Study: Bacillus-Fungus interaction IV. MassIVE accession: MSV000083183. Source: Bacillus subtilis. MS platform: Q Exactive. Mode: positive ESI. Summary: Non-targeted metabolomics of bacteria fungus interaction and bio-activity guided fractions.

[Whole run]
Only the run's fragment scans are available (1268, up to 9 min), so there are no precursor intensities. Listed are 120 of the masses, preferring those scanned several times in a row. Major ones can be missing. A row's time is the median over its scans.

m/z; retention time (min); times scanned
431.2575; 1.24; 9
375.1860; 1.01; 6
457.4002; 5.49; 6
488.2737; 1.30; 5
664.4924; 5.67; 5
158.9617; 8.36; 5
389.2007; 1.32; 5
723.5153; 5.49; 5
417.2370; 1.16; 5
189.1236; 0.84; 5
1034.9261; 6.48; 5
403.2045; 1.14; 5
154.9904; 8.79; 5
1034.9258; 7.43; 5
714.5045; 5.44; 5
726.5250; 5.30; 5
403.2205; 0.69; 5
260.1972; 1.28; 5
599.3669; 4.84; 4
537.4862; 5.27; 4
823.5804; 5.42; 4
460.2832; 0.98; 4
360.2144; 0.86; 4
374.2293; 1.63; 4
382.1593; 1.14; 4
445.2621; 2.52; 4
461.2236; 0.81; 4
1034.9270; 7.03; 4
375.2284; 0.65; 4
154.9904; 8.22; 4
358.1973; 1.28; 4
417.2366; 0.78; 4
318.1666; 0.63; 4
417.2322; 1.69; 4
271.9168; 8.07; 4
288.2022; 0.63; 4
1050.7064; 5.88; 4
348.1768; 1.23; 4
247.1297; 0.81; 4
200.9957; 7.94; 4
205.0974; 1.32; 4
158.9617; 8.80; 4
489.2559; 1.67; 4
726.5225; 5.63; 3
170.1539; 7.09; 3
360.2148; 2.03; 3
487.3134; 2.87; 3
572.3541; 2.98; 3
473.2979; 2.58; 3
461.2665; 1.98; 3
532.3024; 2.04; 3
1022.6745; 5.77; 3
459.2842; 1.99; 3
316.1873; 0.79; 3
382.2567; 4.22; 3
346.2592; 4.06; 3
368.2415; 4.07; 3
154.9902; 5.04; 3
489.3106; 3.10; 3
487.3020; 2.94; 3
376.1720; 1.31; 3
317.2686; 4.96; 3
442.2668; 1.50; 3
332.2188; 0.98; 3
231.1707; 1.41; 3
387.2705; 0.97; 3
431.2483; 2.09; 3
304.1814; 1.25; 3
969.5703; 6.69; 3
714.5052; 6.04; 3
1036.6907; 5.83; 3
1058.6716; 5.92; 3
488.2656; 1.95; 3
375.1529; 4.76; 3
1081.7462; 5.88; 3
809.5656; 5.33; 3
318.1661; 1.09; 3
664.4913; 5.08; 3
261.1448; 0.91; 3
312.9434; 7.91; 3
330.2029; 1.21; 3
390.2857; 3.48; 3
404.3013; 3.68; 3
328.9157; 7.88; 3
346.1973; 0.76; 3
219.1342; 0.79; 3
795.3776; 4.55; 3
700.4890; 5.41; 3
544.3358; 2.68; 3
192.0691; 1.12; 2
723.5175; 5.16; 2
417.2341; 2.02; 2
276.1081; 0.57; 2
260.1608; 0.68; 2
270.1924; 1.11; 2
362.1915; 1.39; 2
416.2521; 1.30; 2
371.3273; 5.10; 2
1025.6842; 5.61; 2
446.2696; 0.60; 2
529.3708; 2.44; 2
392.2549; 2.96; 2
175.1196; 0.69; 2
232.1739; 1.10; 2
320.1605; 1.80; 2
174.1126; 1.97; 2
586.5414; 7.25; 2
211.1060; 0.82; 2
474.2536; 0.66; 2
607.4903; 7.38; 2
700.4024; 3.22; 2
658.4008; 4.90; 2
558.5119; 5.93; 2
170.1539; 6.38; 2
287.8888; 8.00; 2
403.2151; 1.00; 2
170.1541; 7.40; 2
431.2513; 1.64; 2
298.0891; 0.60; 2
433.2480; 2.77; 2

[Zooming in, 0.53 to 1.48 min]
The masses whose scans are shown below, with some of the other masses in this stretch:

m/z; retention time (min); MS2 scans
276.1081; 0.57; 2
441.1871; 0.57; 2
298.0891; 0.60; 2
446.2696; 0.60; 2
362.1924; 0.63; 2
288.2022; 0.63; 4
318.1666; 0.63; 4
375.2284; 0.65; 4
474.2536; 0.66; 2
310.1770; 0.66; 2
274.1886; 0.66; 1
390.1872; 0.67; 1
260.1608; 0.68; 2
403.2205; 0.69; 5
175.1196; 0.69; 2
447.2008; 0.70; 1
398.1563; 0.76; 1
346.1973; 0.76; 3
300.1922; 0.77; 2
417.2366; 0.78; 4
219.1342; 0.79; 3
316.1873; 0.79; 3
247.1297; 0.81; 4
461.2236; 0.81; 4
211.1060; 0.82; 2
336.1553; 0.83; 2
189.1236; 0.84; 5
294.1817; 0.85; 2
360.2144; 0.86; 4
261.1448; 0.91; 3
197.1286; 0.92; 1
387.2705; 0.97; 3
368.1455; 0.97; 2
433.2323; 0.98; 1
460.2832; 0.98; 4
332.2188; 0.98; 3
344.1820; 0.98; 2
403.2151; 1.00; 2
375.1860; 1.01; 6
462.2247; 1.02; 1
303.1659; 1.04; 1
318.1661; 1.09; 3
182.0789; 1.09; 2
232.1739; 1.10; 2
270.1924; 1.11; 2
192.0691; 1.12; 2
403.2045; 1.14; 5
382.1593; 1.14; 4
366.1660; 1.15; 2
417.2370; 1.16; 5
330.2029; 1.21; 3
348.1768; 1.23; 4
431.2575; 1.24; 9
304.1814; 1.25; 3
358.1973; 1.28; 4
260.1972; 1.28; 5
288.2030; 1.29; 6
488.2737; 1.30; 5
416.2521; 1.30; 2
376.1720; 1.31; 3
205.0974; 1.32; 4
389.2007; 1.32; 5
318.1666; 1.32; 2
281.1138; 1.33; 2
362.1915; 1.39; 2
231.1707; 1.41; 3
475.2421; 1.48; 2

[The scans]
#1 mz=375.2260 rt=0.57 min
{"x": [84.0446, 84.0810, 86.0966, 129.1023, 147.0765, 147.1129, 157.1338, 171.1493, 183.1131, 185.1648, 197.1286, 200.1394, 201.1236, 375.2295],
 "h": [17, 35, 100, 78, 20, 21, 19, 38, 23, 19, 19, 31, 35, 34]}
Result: Tentative composition C16H31N4O6+. Another ion of the same compound would help confirm this.
Assigned peaks:
m/z 201.1236 C9H17N2O3+
m/z 200.1394 C9H18N3O2+
m/z 197.1286 C10H17N2O2+
m/z 185.1648 C10H21N2O+
m/z 183.1131 C9H15N2O2+
m/z 171.1493 C9H19N2O+
m/z 157.1338 C8H17N2O+
m/z 147.1129 C6H15N2O2+
m/z 147.0765 C5H11N2O3+
m/z 129.1023 C6H13N2O+
m/z 86.0966 C5H12N+
m/z 84.0810 C5H10N+
m/z 84.0446 C4H6NO+

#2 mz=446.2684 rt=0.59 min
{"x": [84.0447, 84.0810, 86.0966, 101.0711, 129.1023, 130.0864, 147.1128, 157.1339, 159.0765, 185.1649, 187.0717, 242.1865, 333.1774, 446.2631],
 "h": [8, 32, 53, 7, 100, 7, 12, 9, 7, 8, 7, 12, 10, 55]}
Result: Small ions: 159.0765 C6H11N2O3+, 157.1339 C8H17N2O+, 147.1128 C6H15N2O2+, 130.0864 C6H12NO2+, 129.1023 C6H13N2O+, 101.0711 C4H9N2O+, 86.0966 C5H12N+, 84.0810 C5H10N+, 84.0447 C4H6NO+.

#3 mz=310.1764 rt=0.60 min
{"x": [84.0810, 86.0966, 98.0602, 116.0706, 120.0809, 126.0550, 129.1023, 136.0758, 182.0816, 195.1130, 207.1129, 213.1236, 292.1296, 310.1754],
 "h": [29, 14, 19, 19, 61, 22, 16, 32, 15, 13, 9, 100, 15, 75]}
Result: Likely formula C15H23N3O4 ([M+H]+, ion C15H24N3O4+).
Ranked candidates for C15H23N3O4 [M+H]+:
Pro-Pro-Pro, O=C(O)C1CCCN1C(=O)C1CCCN1C(=O)C1CCCN1 (0.48)
H-Lys-Tyr-OH, NCCCCC(N)C(=O)NC(Cc1ccc(O)cc1)C(=O)O (0.03)
not listed (0.49)
Assigned peaks:
m/z 310.1754 C15H24N3O4+ precursor
m/z 213.1236 C10H17N2O3+
m/z 207.1129 C11H15N2O2+
m/z 195.1130 C10H15N2O2+
m/z 182.0816 C9H12NO3+
m/z 136.0758 C8H10NO+
m/z 129.1023 C6H13N2O+
m/z 126.0550 C6H8NO2+
m/z 120.0809 C8H10N+
m/z 116.0706 C5H10NO2+
m/z 98.0602 C5H8NO+
m/z 86.0966 C5H12N+
m/z 84.0810 C5H10N+

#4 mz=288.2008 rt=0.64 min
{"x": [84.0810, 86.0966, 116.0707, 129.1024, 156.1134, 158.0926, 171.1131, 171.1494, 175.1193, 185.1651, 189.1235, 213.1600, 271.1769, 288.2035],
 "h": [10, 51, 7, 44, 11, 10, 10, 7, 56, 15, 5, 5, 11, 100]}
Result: Likely formula C12H25N5O3 ([M+H]+, ion C12H26N5O3+).
Assigned peaks:
m/z 288.2035 C12H26N5O3+ precursor
m/z 271.1769 C12H23N4O3+
m/z 213.1600 C11H21N2O2+
m/z 189.1235 C8H17N2O3+
m/z 185.1651 C10H21N2O+
m/z 175.1193 C6H15N4O2+
m/z 171.1494 C9H19N2O+
m/z 171.1131 C8H15N2O2+
m/z 158.0926 C6H12N3O2+
m/z 156.1134 C7H14N3O+
m/z 129.1024 C6H13N2O+
m/z 116.0707 C5H10NO2+
m/z 86.0966 C5H12N+
m/z 84.0810 C5H10N+

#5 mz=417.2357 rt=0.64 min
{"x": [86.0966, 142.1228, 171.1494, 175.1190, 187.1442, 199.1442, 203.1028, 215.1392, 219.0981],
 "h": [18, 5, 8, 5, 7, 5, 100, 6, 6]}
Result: Small ions: 171.1494 C9H19N2O+, 142.1228 C8H16NO+, 86.0966 C5H12N+. Tentative formulas, best first: C18H33N4O7+, score 0.19.

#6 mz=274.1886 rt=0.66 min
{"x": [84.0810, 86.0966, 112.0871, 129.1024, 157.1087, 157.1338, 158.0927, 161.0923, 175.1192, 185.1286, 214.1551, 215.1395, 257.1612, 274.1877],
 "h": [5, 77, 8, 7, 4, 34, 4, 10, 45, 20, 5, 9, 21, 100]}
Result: Likely formula C11H23N5O3 ([M+H]+, ion C11H24N5O3+). Likely class: Carboxylic acids and derivatives.
Assigned peaks:
m/z 274.1877 C11H24N5O3+ precursor
m/z 257.1612 C11H21N4O3+
m/z 215.1395 C10H19N2O3+
m/z 214.1551 C10H20N3O2+
m/z 185.1286 C9H17N2O2+
m/z 175.1192 C6H15N4O2+
m/z 161.0923 C6H13N2O3+
m/z 158.0927 C6H12N3O2+
m/z 157.1338 C8H17N2O+
m/z 157.1087 C6H13N4O+
m/z 129.1024 C6H13N2O+
m/z 112.0871 C5H10N3+
m/z 86.0966 C5H12N+
m/z 84.0810 C5H10N+

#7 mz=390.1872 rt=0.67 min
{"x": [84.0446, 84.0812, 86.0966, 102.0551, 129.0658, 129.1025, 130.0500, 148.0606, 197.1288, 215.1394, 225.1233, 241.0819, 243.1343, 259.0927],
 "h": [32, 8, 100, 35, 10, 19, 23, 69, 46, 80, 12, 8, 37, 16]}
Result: Tentatively Leu-Glu-Glu, CC(C)CC(N)C(=O)NC(CCC(=O)O)C(=O)NC(CCC(=O)O)C(=O)O or a related isomer (C16H27N3O8, [M+H]+).
Ranked candidates for C16H27N3O8 [M+H]+:
Leu-Glu-Glu, CC(C)CC(N)C(=O)NC(CCC(=O)O)C(=O)NC(CCC(=O)O)C(=O)O (0.40)
Ile-Glu-Glu, CCC(C)C(N)C(=O)NC(CCC(=O)O)C(=O)NC(CCC(=O)O)C(=O)O (0.06)
not listed (0.54)
Assigned peaks:
m/z 259.0927 C10H15N2O6+
m/z 243.1343 C11H19N2O4+
m/z 241.0819 C10H13N2O5+
m/z 225.1233 C11H17N2O3+
m/z 215.1394 C10H19N2O3+
m/z 197.1288 C10H17N2O2+
m/z 148.0606 C5H10NO4+
m/z 130.0500 C5H8NO3+
m/z 129.1025 C6H13N2O+
m/z 129.0658 C5H9N2O2+
m/z 102.0551 C4H8NO2+
m/z 86.0966 C5H12N+
m/z 84.0812 C5H10N+
m/z 84.0446 C4H6NO+

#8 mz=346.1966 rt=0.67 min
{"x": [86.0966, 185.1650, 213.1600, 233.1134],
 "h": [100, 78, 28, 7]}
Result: Likely formula C15H27N3O6 ([M+H]+, ion C15H28N3O6+). Likely class: Polypeptides.
Assigned peaks:
m/z 233.1134 C9H17N2O5+
m/z 213.1600 C11H21N2O2+
m/z 185.1650 C10H21N2O+
m/z 86.0966 C5H12N+

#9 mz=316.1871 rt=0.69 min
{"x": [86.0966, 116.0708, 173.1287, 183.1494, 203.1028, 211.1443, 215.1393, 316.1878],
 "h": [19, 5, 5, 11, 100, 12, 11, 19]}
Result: Tentatively Ile-Pro-Ser, CCC(C)C(N)C(=O)N1CCCC1C(=O)NC(CO)C(=O)O or a related isomer (C14H25N3O5, [M+H]+). Likely class: Polypeptides.
Ranked candidates for C14H25N3O5 [M+H]+:
Ile-Pro-Ser, CCC(C)C(N)C(=O)N1CCCC1C(=O)NC(CO)C(=O)O (0.25)
Leu-Pro-Ser, CC(C)CC(N)C(=O)N1CCCC1C(=O)NC(CO)C(=O)O (0.20)
not listed (0.55)
Assigned peaks:
m/z 316.1878 C14H26N3O5+ precursor
m/z 215.1393 C10H19N2O3+
m/z 211.1443 C11H19N2O2+
m/z 203.1028 C8H15N2O4+
m/z 183.1494 C10H19N2O+
m/z 173.1287 C8H17N2O2+
m/z 116.0708 C5H10NO2+
m/z 86.0966 C5H12N+

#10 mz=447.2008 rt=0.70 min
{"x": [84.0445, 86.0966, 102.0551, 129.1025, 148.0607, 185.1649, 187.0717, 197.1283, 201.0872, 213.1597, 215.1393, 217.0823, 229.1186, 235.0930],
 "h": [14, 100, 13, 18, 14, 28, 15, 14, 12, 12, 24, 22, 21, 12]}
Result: Small ions: 129.1025 C6H13N2O+, 102.0551 C4H8NO2+, 86.0966 C5H12N+, 84.0445 C4H6NO+.

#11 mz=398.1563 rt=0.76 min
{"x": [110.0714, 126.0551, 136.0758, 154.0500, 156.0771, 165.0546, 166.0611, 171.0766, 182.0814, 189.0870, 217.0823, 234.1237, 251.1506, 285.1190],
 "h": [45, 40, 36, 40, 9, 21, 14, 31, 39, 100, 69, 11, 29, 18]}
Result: Likely formula C17H23N3O8 ([M+H]+, ion C17H24N3O8+).
Ranked candidates for C17H23N3O8 [M+H]+:
Ser-Glu-Tyr, NC(CO)C(=O)NC(CCC(=O)O)C(=O)NC(Cc1ccc(O)cc1)C(=O)O (0.49)
not listed (0.51)
Assigned peaks:
m/z 251.1506 C14H21NO3+•
m/z 234.1237 C12H16N3O2+
m/z 217.0823 C8H13N2O5+
m/z 189.0870 C7H13N2O4+
m/z 182.0814 C9H12NO3+
m/z 171.0766 C7H11N2O3+
m/z 166.0611 C7H8N3O2+
m/z 165.0546 C9H9O3+
m/z 156.0771 C6H10N3O2+
m/z 154.0500 C7H8NO3+
m/z 136.0758 C8H10NO+
m/z 126.0551 C6H8NO2+
m/z 110.0714 C5H8N3+

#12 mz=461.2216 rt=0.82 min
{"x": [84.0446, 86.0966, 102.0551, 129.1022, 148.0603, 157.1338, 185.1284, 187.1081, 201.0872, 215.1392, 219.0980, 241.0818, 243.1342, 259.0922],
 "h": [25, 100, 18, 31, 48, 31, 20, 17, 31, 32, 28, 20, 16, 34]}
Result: Likely formula C19H32N4O9 ([M+H]+, ion C19H33N4O9+).
Assigned peaks:
m/z 259.0922 C10H15N2O6+
m/z 243.1342 C11H19N2O4+
m/z 241.0818 C10H13N2O5+
m/z 219.0980 C8H15N2O5+
m/z 215.1392 C10H19N2O3+
m/z 201.0872 C8H13N2O4+
m/z 187.1081 C8H15N2O3+
m/z 185.1284 C9H17N2O2+
m/z 157.1338 C8H17N2O+
m/z 148.0603 C5H10NO4+
m/z 129.1022 C6H13N2O+
m/z 102.0551 C4H8NO2+
m/z 86.0966 C5H12N+
m/z 84.0446 C4H6NO+

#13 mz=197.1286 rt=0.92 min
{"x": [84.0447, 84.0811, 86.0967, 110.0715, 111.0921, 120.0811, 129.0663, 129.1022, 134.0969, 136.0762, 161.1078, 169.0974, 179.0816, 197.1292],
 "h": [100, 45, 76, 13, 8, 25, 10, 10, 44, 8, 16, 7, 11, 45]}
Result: [M+H]+ of C10H16N2O2: Fasoracetam, O=C1CCC(C(=O)N2CCCCC2)N1.
Ranked candidates for C10H16N2O2 [M+H]+:
Fasoracetam, O=C1CCC(C(=O)N2CCCCC2)N1 (0.91)
not listed (0.09)
Assigned peaks:
m/z 197.1292 C10H17N2O2+ precursor
m/z 169.0974 C8H13N2O2+
m/z 161.1078 C10H13N2+
m/z 136.0762 C8H10NO+
m/z 134.0969 C9H12N+
m/z 129.1022 C6H13N2O+
m/z 129.0663 C5H9N2O2+
m/z 120.0811 C8H10N+
m/z 111.0921 C6H11N2+
m/z 86.0967 C5H12N+ from *N1CCCCC1
m/z 84.0811 C5H10N+ tetrahydropyridinium (piperidine type)
m/z 84.0447 C4H6NO+ from *C1CCC(=O)N1

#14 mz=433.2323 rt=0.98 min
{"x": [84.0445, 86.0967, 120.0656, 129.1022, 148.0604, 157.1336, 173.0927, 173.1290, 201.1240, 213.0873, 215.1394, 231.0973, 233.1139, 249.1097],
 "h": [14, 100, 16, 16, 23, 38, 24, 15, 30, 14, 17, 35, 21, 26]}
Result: Small ions: 157.1336 C8H17N2O+, 120.0656 C4H10NO3+, 86.0967 C5H12N+, 84.0445 C4H6NO+. Tentative formulas, best first: C23H33N2O6+, score 0.12.

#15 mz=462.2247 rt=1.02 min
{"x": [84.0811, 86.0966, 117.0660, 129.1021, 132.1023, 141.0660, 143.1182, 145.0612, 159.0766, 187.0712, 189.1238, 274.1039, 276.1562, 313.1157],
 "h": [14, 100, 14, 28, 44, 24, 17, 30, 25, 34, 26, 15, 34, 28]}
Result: Small ions: 159.0766 C6H11N2O3+, 145.0612 C5H9N2O3+, 143.1182 C7H15N2O+, 141.0660 C6H9N2O2+, 132.1023 C6H14NO2+, 117.0660 C4H9N2O2+, 86.0966 C5H12N+, 84.0811 C5H10N+. Tentative formulas, best first: C23H32N3O7+, score 0.14.

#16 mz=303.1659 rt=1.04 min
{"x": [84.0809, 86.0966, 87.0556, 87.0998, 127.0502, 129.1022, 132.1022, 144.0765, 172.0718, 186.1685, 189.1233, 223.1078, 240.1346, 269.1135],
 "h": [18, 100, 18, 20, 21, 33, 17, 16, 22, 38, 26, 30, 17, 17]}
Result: Likely formula C12H22N4O5 ([M+H]+, ion C12H23N4O5+).
Ranked candidates for C12H22N4O5 [M+H]+:
Asn-Gly-Ile, CCC(C)C(NC(=O)CNC(=O)C(N)CC(N)=O)C(=O)O (0.11)
Asn-Gly-Leu, CC(C)CC(NC(=O)CNC(=O)C(N)CC(N)=O)C(=O)O (0.06)
not listed (0.83)
Assigned peaks:
m/z 240.1346 C11H18N3O3+
m/z 223.1078 C11H15N2O3+
m/z 189.1233 C8H17N2O3+
m/z 172.0718 C6H10N3O3+
m/z 144.0765 C5H10N3O2+
m/z 132.1022 C6H14NO2+
m/z 129.1022 C6H13N2O+
m/z 127.0502 C5H7N2O2+
m/z 87.0556 C3H7N2O+
m/z 86.0966 C5H12N+
m/z 84.0809 C5H10N+

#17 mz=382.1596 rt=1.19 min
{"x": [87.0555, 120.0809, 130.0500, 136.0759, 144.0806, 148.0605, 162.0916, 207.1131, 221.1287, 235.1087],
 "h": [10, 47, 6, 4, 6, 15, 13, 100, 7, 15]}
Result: Likely Ser-Phe-Glu, NC(CO)C(=O)NC(Cc1ccccc1)C(=O)NC(CCC(=O)O)C(=O)O or a close isomer (C17H23N3O7, [M+H]+).
Assigned peaks:
m/z 235.1087 C12H15N2O3+
m/z 221.1287 C12H17N2O2+
m/z 207.1131 C11H15N2O2+
m/z 162.0916 C10H12NO+
m/z 148.0605 C5H10NO4+
m/z 144.0806 C10H10N+
m/z 136.0759 C8H10NO+
m/z 130.0500 C5H8NO3+
m/z 120.0809 C8H10N+
m/z 87.0555 C3H7N2O+

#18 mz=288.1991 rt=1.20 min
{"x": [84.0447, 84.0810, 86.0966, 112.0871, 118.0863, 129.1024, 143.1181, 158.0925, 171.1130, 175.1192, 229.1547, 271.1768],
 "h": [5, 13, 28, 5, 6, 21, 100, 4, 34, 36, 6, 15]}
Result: Small ions: 118.0863 C5H12NO2+, 86.0966 C5H12N+, 84.0810 C5H10N+.

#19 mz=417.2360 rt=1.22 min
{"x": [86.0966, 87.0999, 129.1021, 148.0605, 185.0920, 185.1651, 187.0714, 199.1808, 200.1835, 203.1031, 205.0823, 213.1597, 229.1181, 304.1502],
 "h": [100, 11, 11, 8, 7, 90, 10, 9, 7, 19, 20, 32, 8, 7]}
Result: Likely formula C18H32N4O7 ([M+H]+, ion C18H33N4O7+). This scan alone may not settle the call.
Assigned peaks:
m/z 304.1502 C12H22N3O6+
m/z 229.1181 C10H17N2O4+
m/z 213.1597 C11H21N2O2+
m/z 205.0823 C7H13N2O5+
m/z 203.1031 C8H15N2O4+
m/z 199.1808 C11H23N2O+
m/z 187.0714 C7H11N2O4+
m/z 185.1651 C10H21N2O+
m/z 185.0920 C8H13N2O3+
m/z 148.0605 C5H10NO4+
m/z 129.1021 C6H13N2O+
m/z 86.0966 C5H12N+

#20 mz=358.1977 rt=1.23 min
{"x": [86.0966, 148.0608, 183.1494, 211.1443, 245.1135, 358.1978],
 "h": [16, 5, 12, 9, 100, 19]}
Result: Tentatively Ile-Pro-Glu, CCC(C)C(N)C(=O)N1CCCC1C(=O)NC(CCC(=O)O)C(=O)O or a related isomer (C16H27N3O6, [M+H]+).
Ranked candidates for C16H27N3O6 [M+H]+:
Ile-Pro-Glu, CCC(C)C(N)C(=O)N1CCCC1C(=O)NC(CCC(=O)O)C(=O)O (0.23)
Leu-Pro-Glu, CC(C)CC(N)C(=O)N1CCCC1C(=O)NC(CCC(=O)O)C(=O)O (0.17)
not listed (0.60)
Assigned peaks:
m/z 358.1978 C16H28N3O6+ precursor
m/z 245.1135 C10H17N2O5+
m/z 211.1443 C11H19N2O2+
m/z 183.1494 C10H19N2O+
m/z 148.0608 C5H10NO4+
m/z 86.0966 C5H12N+

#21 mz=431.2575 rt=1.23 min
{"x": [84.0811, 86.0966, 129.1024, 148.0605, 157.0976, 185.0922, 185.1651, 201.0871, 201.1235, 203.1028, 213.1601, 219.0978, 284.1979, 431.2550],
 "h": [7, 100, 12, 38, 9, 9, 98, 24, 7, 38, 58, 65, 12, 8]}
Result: Small ions: 157.0976 C7H13N2O2+, 129.1024 C6H13N2O+, 86.0966 C5H12N+, 84.0811 C5H10N+. Tentative formulas, best first: C21H39N2O5S+, score 0.36.

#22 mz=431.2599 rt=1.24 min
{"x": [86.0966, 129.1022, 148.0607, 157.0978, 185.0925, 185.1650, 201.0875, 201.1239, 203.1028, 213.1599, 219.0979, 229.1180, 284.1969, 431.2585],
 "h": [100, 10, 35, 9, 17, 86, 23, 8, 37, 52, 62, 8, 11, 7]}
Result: Small ions: 86.0966 C5H12N+.

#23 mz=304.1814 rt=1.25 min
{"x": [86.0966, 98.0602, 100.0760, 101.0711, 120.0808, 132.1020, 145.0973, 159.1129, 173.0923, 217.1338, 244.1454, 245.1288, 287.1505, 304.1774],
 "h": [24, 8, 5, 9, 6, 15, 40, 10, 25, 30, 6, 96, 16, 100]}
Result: Small ions: 159.1129 C7H15N2O2+, 145.0973 C6H13N2O2+, 120.0808 C8H10N+, 101.0711 C4H9N2O+, 100.0760 C5H10NO+, 98.0602 C5H8NO+, 86.0966 C5H12N+.

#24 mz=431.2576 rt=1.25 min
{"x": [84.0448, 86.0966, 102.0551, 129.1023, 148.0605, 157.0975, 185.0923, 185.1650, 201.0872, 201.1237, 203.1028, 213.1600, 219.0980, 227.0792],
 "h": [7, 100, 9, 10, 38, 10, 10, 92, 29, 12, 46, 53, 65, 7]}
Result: Small ions: 157.0975 C7H13N2O2+, 129.1023 C6H13N2O+, 102.0551 C4H8NO2+, 86.0966 C5H12N+, 84.0448 C4H6NO+. Tentative formulas, best first: C21H39N2O5S+, score 0.36.

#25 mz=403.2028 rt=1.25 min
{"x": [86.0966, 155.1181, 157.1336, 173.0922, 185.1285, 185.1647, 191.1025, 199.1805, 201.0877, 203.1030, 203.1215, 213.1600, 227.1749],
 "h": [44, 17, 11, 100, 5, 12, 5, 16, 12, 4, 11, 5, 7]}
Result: Small ions: 173.0922 C7H13N2O3+, 157.1336 C8H17N2O+, 155.1181 C8H15N2O+, 86.0966 C5H12N+.

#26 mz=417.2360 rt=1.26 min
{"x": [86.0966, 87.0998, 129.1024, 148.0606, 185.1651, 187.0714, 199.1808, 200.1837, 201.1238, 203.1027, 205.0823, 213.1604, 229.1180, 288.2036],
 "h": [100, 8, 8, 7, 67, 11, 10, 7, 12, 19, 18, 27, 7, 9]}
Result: Likely formula C18H32N4O7 ([M+H]+, ion C18H33N4O7+). This scan alone may not settle the call.
Assigned peaks:
m/z 229.1180 C10H17N2O4+
m/z 213.1604 C11H21N2O2+
m/z 205.0823 C7H13N2O5+
m/z 203.1027 C8H15N2O4+
m/z 201.1238 C9H17N2O3+
m/z 199.1808 C11H23N2O+
m/z 187.0714 C7H11N2O4+
m/z 185.1651 C10H21N2O+
m/z 148.0606 C5H10NO4+
m/z 129.1024 C6H13N2O+
m/z 86.0966 C5H12N+

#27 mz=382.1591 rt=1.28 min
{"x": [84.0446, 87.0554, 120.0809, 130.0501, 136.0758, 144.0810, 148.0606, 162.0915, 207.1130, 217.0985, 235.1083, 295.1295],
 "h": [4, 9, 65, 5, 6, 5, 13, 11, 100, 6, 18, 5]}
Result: Likely Ser-Phe-Glu, NC(CO)C(=O)NC(Cc1ccccc1)C(=O)NC(CCC(=O)O)C(=O)O or a close isomer (C17H23N3O7, [M+H]+). Likely class: Polypeptides.
Assigned peaks:
m/z 295.1295 C14H19N2O5+
m/z 235.1083 C12H15N2O3+
m/z 207.1130 C11H15N2O2+
m/z 162.0915 C10H12NO+
m/z 148.0606 C5H10NO4+
m/z 144.0810 C10H10N+
m/z 136.0758 C8H10NO+
m/z 130.0501 C5H8NO3+
m/z 120.0809 C8H10N+
m/z 87.0554 C3H7N2O+
m/z 84.0446 C4H6NO+

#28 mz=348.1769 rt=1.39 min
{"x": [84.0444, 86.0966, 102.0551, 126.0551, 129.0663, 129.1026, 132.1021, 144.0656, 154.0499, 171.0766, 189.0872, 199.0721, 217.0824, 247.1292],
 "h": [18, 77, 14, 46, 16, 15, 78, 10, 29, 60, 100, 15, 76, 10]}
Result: Likely formula C14H25N3O7 ([M+H]+, ion C14H26N3O7+).
Assigned peaks:
m/z 247.1292 C10H19N2O5+
m/z 217.0824 C8H13N2O5+
m/z 199.0721 C8H11N2O4+
m/z 189.0872 C7H13N2O4+
m/z 171.0766 C7H11N2O3+
m/z 154.0499 C7H8NO3+
m/z 144.0656 C6H10NO3+
m/z 132.1021 C6H14NO2+
m/z 129.1026 C6H13N2O+
m/z 129.0663 C5H9N2O2+
m/z 126.0551 C6H8NO2+
m/z 102.0551 C4H8NO2+
m/z 86.0966 C5H12N+
m/z 84.0444 C4H6NO+

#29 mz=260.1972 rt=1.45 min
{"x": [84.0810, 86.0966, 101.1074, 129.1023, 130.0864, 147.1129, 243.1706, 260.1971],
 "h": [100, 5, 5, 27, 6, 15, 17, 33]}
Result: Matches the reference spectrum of H-Lys-Leu-OH. Formula C12H25N3O3, ion [M+H]+, structure CC(C)CC(NC(=O)C(N)CCCCN)C(=O)O. The spectrum does not separate it from Lysyl-Isoleucine (CCC(C)C(NC(=O)C(N)CCCCN)C(=O)O).
Assigned peaks:
m/z 260.1971 C12H26N3O3+ precursor
m/z 243.1706 C12H23N2O3+
m/z 147.1129 C6H15N2O2+
m/z 130.0864 C6H12NO2+
m/z 129.1023 C6H13N2O+
m/z 101.1074 C5H13N2+
m/z 86.0966 C5H12N+
m/z 84.0810 C5H10N+

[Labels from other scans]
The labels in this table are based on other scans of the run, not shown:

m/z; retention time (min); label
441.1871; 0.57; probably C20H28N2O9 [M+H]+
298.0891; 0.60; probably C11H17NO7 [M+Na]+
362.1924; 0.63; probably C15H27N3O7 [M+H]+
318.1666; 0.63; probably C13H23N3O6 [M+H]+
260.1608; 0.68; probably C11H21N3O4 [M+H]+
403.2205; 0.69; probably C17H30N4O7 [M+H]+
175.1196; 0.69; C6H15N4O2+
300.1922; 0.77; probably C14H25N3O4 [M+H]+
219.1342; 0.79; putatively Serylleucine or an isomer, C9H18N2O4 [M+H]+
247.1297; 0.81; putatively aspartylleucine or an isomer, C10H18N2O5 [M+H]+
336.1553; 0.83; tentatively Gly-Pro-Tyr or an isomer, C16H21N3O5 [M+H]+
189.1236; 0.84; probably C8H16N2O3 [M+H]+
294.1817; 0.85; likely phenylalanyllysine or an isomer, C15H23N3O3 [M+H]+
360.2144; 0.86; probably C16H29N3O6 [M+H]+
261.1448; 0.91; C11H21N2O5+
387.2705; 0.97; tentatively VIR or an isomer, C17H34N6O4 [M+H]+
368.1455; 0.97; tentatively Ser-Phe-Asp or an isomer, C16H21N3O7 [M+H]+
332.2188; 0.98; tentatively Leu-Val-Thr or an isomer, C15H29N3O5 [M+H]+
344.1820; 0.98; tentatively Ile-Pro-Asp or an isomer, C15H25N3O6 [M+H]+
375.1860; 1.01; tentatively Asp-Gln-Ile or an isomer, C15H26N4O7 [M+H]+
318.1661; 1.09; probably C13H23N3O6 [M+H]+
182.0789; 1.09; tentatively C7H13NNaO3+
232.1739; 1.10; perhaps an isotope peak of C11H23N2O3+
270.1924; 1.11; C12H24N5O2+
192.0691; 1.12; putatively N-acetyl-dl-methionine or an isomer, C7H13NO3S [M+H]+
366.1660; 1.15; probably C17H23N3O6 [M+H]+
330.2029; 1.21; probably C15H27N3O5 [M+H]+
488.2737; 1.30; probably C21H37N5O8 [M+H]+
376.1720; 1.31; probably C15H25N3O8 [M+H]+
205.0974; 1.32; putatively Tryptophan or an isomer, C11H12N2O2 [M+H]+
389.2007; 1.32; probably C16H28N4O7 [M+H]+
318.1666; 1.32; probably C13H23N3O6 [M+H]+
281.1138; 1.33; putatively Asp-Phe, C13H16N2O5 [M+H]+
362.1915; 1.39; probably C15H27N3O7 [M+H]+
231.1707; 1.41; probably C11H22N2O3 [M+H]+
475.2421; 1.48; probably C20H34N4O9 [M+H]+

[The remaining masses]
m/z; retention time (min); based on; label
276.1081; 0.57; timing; probably [M+H]+ of the molecule that gives 298.0891 (C11H17NO7)
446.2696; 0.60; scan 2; unknown
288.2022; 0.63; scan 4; probably C12H25N5O3 [M+H]+
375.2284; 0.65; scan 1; tentatively C16H31N4O6+
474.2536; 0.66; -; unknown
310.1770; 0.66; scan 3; probably C15H23N3O4 [M+H]+
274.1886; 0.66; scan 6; probably C11H23N5O3 [M+H]+
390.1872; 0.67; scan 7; tentatively Leu-Glu-Glu or an isomer, C16H27N3O8 [M+H]+
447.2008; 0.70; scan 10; unknown
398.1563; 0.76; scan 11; probably C17H23N3O8 [M+H]+
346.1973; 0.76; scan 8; probably C15H27N3O6 [M+H]+
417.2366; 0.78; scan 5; unknown
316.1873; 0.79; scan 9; tentatively Ile-Pro-Ser or an isomer, C14H25N3O5 [M+H]+
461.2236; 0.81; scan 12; probably C19H32N4O9 [M+H]+
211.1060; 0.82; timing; probably [M+Na]+ of the molecule that gives 189.1236 (C8H16N2O3)
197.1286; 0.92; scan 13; Fasoracetam, C10H16N2O2 [M+H]+
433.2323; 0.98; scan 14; unknown
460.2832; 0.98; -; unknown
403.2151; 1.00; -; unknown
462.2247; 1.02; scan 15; unknown
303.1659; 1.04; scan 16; probably C12H22N4O5 [M+H]+
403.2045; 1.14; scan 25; unknown
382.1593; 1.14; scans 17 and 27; likely Ser-Phe-Glu or an isomer, C17H23N3O7 [M+H]+
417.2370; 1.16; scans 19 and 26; probably C18H32N4O7 [M+H]+
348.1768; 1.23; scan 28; probably C14H25N3O7 [M+H]+
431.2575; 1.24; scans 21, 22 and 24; unknown
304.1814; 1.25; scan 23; unknown
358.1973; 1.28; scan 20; tentatively Ile-Pro-Glu or an isomer, C16H27N3O6 [M+H]+
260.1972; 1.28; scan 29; putatively H-Lys-Leu-OH or an isomer, C12H25N3O3 [M+H]+
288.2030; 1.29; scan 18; unknown
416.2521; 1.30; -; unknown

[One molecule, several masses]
- At 0.60 min, 2 masses probably come from one molecule, C11H17NO7: 298.0891 [M+Na]+ and 276.1081 [M+H]+.
- At 0.84 min, 2 masses probably come from one molecule, C8H16N2O3: 189.1236 [M+H]+ and 211.1060 [M+Na]+.